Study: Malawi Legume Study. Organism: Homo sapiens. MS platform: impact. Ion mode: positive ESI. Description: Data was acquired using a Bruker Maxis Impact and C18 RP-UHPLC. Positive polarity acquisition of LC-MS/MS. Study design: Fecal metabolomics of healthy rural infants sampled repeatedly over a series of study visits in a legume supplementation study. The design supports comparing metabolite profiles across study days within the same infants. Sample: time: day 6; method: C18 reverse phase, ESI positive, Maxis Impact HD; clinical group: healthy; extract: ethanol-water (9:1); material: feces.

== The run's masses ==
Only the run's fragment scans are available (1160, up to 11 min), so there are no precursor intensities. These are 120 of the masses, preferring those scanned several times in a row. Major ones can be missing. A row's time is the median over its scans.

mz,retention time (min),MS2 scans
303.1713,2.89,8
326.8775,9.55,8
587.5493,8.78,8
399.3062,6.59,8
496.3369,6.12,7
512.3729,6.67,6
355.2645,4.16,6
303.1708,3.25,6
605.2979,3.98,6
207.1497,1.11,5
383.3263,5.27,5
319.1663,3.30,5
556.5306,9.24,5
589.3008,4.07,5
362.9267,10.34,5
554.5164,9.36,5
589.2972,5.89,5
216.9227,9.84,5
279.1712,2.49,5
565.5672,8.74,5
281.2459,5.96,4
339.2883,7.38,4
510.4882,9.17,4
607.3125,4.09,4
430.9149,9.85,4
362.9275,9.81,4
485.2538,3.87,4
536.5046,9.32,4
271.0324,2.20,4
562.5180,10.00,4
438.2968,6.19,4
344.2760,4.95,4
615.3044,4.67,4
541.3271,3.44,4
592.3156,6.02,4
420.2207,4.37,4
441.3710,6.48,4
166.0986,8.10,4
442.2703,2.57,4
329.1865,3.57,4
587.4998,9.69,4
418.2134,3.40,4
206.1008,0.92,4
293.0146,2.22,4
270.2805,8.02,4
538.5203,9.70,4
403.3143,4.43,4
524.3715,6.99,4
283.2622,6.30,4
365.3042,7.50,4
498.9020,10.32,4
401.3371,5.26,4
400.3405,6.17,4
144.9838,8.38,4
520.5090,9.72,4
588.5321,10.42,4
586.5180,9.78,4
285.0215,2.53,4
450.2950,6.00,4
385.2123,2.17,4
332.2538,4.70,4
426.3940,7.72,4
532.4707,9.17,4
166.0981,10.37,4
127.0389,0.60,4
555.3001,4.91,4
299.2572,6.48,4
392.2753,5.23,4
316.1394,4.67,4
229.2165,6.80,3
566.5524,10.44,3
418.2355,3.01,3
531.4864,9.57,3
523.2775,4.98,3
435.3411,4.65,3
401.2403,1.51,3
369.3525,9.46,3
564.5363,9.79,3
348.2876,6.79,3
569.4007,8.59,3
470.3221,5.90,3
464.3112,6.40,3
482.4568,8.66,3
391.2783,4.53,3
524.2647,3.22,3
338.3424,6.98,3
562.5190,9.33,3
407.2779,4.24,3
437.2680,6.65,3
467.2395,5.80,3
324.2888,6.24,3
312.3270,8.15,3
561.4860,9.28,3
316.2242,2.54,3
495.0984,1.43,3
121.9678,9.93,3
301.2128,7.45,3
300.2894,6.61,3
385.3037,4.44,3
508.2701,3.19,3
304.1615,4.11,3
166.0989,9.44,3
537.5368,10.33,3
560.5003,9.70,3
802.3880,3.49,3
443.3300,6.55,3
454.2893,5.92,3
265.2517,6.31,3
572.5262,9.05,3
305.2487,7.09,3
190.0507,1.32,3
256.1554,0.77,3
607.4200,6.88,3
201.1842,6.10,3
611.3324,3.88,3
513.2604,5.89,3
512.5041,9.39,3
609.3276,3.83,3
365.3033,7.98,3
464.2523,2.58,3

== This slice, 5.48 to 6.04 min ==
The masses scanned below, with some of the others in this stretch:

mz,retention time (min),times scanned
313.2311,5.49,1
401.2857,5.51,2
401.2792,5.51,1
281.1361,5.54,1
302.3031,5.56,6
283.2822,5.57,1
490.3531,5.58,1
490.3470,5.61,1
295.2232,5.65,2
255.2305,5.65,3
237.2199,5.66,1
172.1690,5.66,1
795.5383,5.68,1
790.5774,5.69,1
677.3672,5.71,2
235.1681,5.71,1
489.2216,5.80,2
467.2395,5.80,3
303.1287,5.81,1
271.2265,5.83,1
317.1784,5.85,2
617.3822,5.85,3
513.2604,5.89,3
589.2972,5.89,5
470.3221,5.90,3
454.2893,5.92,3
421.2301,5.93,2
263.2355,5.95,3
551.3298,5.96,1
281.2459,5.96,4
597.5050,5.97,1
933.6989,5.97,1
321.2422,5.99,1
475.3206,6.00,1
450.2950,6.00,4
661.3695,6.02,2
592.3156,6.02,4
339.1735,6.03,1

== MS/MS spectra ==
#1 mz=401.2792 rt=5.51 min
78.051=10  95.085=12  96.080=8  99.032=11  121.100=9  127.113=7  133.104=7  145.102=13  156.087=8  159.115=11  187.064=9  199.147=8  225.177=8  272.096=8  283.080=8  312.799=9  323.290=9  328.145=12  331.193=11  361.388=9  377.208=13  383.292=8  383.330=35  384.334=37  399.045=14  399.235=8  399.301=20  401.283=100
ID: Low-mass fragments fit 145.102 C11H13+, 96.080 C6H10N+. Formula: undetermined. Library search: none.

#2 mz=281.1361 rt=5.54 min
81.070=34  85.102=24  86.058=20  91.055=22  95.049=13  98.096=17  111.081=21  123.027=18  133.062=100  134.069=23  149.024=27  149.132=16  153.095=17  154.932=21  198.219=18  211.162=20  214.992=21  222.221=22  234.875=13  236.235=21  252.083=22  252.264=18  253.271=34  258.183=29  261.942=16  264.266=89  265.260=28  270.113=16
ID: Ion formula probably C15H21O5+. A better scan would help confirm this. Much of the strong signal is not assigned to this ion.

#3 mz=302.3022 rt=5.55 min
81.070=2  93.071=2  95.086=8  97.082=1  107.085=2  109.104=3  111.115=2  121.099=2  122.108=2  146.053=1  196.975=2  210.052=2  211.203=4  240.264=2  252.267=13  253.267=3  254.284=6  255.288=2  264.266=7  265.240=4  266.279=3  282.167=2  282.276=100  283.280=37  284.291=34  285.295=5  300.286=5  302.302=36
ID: Losses from the precursor: H2O to 284.291. Low-mass fragments fit 95.086 C7H11+. Formula: undetermined. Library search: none.

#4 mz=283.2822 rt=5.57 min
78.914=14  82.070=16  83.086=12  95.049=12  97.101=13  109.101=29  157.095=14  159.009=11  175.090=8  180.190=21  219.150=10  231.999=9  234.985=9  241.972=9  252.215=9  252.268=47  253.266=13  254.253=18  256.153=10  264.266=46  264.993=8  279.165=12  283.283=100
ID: Low-mass fragments fit 83.086 C6H11+. Formula: undetermined. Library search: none.

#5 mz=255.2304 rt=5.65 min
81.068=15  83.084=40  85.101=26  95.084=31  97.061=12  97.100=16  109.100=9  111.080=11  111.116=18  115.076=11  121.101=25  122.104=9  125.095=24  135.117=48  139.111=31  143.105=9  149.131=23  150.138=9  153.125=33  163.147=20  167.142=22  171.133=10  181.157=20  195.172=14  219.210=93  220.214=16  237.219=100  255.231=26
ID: Composition C16H31O2+; not identified further. A better scan would help confirm this. Estimated probability 0.98.
Peak formulas, by exact mass: 255.231 C16H31O2+ precursor; 219.210 C16H27+ (2 H2O lost); 139.111 C9H15O+ (C7H16O lost); 135.117 C10H15+; 121.101 C9H13+; 115.076 C6H11O2+ (C10H20 lost); 111.116 C8H15+ (C8H16O2 lost); 111.080 C7H11O+ (C9H20O lost); 109.100 C8H13+ (C8H18O2 lost); 97.100 C7H13+ (C9H18O2 lost); 95.084 C7H11+ (C9H20O2 lost); 85.101 C6H13+ (C10H18O2 lost); 83.084 C6H11+ (C10H20O2 lost)

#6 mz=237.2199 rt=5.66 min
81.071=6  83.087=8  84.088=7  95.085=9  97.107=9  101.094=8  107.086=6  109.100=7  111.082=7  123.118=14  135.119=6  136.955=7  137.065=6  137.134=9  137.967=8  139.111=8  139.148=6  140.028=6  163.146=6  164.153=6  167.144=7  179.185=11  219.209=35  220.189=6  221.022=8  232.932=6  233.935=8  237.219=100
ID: Losses from the precursor: H2O to 219.209. Low-mass fragments fit 139.148 C10H19+, 107.086 C8H11+, 95.085 C7H11+. Formula: undetermined. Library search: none.

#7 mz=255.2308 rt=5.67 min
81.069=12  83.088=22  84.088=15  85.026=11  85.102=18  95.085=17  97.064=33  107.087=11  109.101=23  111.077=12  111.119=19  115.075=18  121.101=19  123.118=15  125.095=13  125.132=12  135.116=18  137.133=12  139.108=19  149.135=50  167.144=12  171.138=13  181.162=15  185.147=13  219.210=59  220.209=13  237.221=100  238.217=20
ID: Composition C16H31O2+; not identified further. Estimated probability 0.99.
Peak formulas, by exact mass: 237.221 C16H29O+ (H2O lost); 219.210 C16H27+ (2 H2O lost); 171.138 C10H19O2+ (C6H12 lost); 167.144 C11H19O+ (C5H12O lost); 137.133 C10H17+ (C6H14O2 lost); 135.116 C10H15+; 125.132 C9H17+ (C7H14O2 lost); 125.095 C8H13O+ (C8H18O lost); 123.118 C9H15+ (C7H16O2 lost); 121.101 C9H13+; 115.075 C6H11O2+ (C10H20 lost); 109.101 C8H13+ (C8H18O2 lost); 97.064 C6H9O+ (C10H22O lost); 95.085 C7H11+ (C9H20O2 lost); 85.102 C6H13+ (C10H18O2 lost); 81.069 C6H9+ (C10H22O2 lost)

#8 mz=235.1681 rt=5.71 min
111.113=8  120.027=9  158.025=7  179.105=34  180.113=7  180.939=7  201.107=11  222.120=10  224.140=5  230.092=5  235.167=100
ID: Ion formula probably C15H23O2+. A better scan would help confirm this.

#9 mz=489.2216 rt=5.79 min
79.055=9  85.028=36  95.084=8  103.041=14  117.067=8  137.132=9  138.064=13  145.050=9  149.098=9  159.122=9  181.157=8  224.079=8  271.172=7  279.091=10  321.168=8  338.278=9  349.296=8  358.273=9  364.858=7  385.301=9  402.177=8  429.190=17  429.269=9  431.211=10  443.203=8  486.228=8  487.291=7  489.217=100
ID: Low-mass fragments fit 79.055 C6H7+. Formula: undetermined. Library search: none.

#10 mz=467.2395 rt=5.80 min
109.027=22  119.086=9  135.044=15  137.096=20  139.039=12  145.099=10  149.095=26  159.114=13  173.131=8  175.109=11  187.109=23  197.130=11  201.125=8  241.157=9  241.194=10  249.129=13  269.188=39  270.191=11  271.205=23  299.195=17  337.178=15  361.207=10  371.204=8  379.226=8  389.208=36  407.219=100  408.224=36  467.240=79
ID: Ion formula probably C28H35O6+. A better scan would help confirm this. Estimated probability 0.50.
Ranked candidates for C28H34O6 [M+H]+: Epoxyazadiradione, CC(=O)OC1CC2C(C)(C)C(=O)C=CC2(C)C2CCC3(C)C(c4ccoc4)C(=O)C4OC43C12C 9%; Deoxygedunin, CC(=O)OC1CC2C(C)(C)C(=O)C=CC2(C)C2CCC3(C)C(=CC(=O)OC3c3ccoc3)C12C 3%; not listed 88%
Peak formulas, by exact mass: 467.240 C28H35O6+ precursor; 407.219 C26H31O4+ (C2H4O2 lost); 379.226 C25H31O3+ (C3H4O3 lost); 371.204 C26H27O2+; 337.178 C22H25O3+ (C6H10O3 lost); 271.205 C19H27O+ (C9H8O5 lost); 269.188 C19H25O+ (C9H10O5 lost); 249.129 C18H17O+; 241.194 C18H25+; 241.157 C17H21O+; 149.095 C10H13O+; 139.039 C7H7O3+; 137.096 C9H13O+; 135.044 C8H7O2+; 119.086 C9H11+; 109.027 C6H5O2+

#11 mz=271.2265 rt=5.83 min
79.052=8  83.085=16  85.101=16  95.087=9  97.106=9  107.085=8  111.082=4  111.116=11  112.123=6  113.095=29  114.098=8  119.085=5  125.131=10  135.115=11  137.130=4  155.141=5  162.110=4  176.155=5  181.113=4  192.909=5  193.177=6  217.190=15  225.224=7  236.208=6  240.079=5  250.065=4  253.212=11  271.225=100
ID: Composition C16H31O3+; not identified further.

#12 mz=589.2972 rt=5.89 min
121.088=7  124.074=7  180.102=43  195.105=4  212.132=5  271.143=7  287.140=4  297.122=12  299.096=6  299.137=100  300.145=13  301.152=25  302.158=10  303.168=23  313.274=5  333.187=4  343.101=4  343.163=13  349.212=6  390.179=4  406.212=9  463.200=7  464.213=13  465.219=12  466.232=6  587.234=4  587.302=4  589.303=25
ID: Ion C33H41N4O6+, likely [M+H]+ of C33H40N4O6; structure open. Estimated probability 0.91. Likely class: Tetrapyrroles and derivatives.
Peak formulas, by exact mass: 589.303 C33H41N4O6+ precursor; 466.232 C26H32N3O5+ (C7H9NO lost); 465.219 C30H29N2O3+; 406.212 C24H28N3O3+ (C9H13NO3 lost); 349.212 C19H29N2O4+; 333.187 C23H25O2+; 301.152 C12H21N4O5+; 300.145 C14H22NO6+; 297.122 C17H17N2O3+; 287.140 C16H19N2O3+; 271.143 C16H19N2O2+; 180.102 C10H14NO2+

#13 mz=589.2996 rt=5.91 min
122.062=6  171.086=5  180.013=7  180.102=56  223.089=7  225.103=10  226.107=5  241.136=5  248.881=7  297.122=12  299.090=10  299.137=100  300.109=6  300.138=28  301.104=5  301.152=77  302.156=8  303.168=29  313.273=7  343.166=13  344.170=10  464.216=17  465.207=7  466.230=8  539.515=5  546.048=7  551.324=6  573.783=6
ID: Ion C33H41N4O6+, likely [M+H]+ of C33H40N4O6; structure open. Estimated probability 0.94. Likely class: Tetrapyrroles and derivatives.
Peak formulas, by exact mass: 465.207 C31H29O4+; 464.216 C26H30N3O5+ (C7H11NO lost); 343.166 C19H23N2O4+; 303.168 C12H23N4O5+; 226.107 C11H16NO4+; 225.103 C14H13N2O+; 180.102 C10H14NO2+

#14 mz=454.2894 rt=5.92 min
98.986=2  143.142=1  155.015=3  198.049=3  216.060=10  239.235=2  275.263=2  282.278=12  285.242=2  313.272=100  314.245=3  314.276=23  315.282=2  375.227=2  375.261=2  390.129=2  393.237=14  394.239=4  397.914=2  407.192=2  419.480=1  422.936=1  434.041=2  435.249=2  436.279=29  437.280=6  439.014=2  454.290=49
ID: [M+H]+ of LPE 16:0, C21H44NO7P; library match, given at the level the spectrum supports. The spectrum gives chain length, not branching or attachment site.
Peak formulas, by exact mass: 454.290 C21H45NO7P+ precursor; 313.272 C19H37O3+ (C2H8NO4P lost); 282.278 C18H36NO+ (C3H9O6P lost)

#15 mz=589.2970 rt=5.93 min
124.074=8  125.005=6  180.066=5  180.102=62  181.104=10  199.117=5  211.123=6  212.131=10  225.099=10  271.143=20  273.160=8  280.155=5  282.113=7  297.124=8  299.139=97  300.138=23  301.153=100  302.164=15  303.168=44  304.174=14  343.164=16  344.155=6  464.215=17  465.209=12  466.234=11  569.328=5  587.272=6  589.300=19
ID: Ion C33H41N4O6+, likely [M+H]+ of C33H40N4O6; structure open. Estimated probability 0.95. Likely class: Tetrapyrroles and derivatives.
Peak formulas, by exact mass: 589.300 C33H41N4O6+ precursor; 466.234 C26H32N3O5+ (C7H9NO lost); 465.209 C31H29O4+; 464.215 C26H30N3O5+ (C7H11NO lost); 302.164 C20H20N3+; 300.138 C21H18NO+; 299.139 C17H19N2O3+; 297.124 C17H17N2O3+; 282.113 C17H16NO3+; 280.155 C15H22NO4+; 273.160 C16H21N2O2+; 271.143 C16H19N2O2+; 225.099 C9H13N4O3+; 211.123 C14H15N2+; 180.102 C10H14NO2+; 180.066 C9H10NO3+

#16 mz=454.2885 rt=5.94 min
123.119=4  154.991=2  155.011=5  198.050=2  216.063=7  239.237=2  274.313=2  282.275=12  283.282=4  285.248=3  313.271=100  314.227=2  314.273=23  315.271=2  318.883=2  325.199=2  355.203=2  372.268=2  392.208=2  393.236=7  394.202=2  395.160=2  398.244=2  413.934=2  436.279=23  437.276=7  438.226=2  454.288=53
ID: Losses from the precursor: H2O to 436.279, C2H8NO4P to 313.271. Formula: undetermined. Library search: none.

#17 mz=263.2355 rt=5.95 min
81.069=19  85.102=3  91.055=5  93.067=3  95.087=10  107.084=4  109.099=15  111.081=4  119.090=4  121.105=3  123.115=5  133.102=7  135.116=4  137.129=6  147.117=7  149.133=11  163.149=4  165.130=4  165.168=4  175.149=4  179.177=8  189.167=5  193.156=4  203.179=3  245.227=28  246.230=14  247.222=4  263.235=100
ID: Ion C18H31O+, likely [M+H-H2O]+ of C18H32O2; structure open. Estimated probability 0.78. Likely class: Fatty Acyls.
Peak formulas, by exact mass: 263.235 C18H31O+ precursor; 245.227 C18H29+ (H2O lost); 203.179 C15H23+ (C3H8O lost); 175.149 C13H19+ (C5H12O lost); 163.149 C12H19+ (C6H12O lost); 149.133 C11H17+ (C7H14O lost); 147.117 C11H15+ (C7H16O lost); 135.116 C10H15+ (C8H16O lost); 133.102 C10H13+ (C8H18O lost); 111.081 C7H11O+ (C11H20 lost); 107.084 C8H11+ (C10H20O lost); 95.087 C7H11+ (C11H20O lost); 91.055 C7H7+ (C11H24O lost); 85.102 C6H13+ (C12H18O lost); 81.069 C6H9+ (C12H22O lost)

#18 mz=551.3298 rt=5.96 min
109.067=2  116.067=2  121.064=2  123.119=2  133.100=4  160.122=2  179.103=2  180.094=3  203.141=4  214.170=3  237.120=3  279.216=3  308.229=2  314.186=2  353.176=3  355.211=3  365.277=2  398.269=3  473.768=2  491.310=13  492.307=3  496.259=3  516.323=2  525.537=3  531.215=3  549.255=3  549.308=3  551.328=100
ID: Losses from the precursor: C2H4O2 to 491.310. Formula: undetermined. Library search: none.

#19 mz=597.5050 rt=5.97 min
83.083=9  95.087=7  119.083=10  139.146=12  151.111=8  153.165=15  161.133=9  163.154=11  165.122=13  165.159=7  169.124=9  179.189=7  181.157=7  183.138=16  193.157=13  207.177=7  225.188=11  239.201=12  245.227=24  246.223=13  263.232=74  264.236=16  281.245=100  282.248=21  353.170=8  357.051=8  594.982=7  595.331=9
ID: Ion formula probably C36H69O6+. A better scan would help confirm this. Much of the strong signal is not assigned to this ion.

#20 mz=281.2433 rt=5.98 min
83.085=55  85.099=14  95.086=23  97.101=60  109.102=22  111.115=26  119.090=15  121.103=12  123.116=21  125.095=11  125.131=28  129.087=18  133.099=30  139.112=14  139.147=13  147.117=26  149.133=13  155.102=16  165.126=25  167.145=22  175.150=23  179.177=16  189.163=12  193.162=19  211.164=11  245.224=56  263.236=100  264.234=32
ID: Elutes with scan 17, and the two masses fit one molecule, C18H32O2, as [M+H-H2O]+ there and [M+H]+ here. From this scan alone: Formula: undetermined. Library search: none.

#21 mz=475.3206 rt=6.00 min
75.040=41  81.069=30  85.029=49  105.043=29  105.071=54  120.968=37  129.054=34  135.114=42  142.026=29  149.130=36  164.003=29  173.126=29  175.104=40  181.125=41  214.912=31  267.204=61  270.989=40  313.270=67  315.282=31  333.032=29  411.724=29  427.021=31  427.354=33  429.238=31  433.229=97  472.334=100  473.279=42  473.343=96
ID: Losses from the precursor: C6H10O5 to 313.270. Low-mass fragments fit 105.071 C8H9+, 85.029 C4H5O2+. Formula: undetermined. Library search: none.

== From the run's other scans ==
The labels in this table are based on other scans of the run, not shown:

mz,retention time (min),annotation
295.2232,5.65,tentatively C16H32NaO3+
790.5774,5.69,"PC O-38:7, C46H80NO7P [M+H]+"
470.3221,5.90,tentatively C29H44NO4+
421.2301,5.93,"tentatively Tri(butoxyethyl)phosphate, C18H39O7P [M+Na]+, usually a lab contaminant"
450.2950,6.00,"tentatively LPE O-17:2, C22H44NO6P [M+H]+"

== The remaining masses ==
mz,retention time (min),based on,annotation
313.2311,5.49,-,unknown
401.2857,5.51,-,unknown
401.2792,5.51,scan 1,unknown
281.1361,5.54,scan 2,tentatively C15H21O5+ (the spectrum may be mixed)
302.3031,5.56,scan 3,unknown
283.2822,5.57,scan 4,unknown
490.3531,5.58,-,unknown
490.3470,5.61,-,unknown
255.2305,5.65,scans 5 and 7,probably C16H31O2+
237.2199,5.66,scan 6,unknown
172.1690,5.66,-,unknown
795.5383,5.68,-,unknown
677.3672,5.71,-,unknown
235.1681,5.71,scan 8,tentatively C15H23O2+
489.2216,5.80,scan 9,unknown
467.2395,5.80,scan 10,tentatively C28H35O6+
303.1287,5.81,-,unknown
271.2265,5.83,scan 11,probably C16H31O3+
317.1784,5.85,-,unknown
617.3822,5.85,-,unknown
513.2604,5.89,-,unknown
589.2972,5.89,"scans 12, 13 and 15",probably C33H40N4O6 [M+H]+
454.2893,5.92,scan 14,"putatively LPE 16:0, C21H44NO7P [M+H]+"
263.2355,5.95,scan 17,probably C18H32O2 [M+H-H2O]+
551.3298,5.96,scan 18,unknown
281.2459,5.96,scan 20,unknown
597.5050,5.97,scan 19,tentatively C36H69O6+ (the spectrum may be mixed)
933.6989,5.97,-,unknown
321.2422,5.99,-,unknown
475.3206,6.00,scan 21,unknown
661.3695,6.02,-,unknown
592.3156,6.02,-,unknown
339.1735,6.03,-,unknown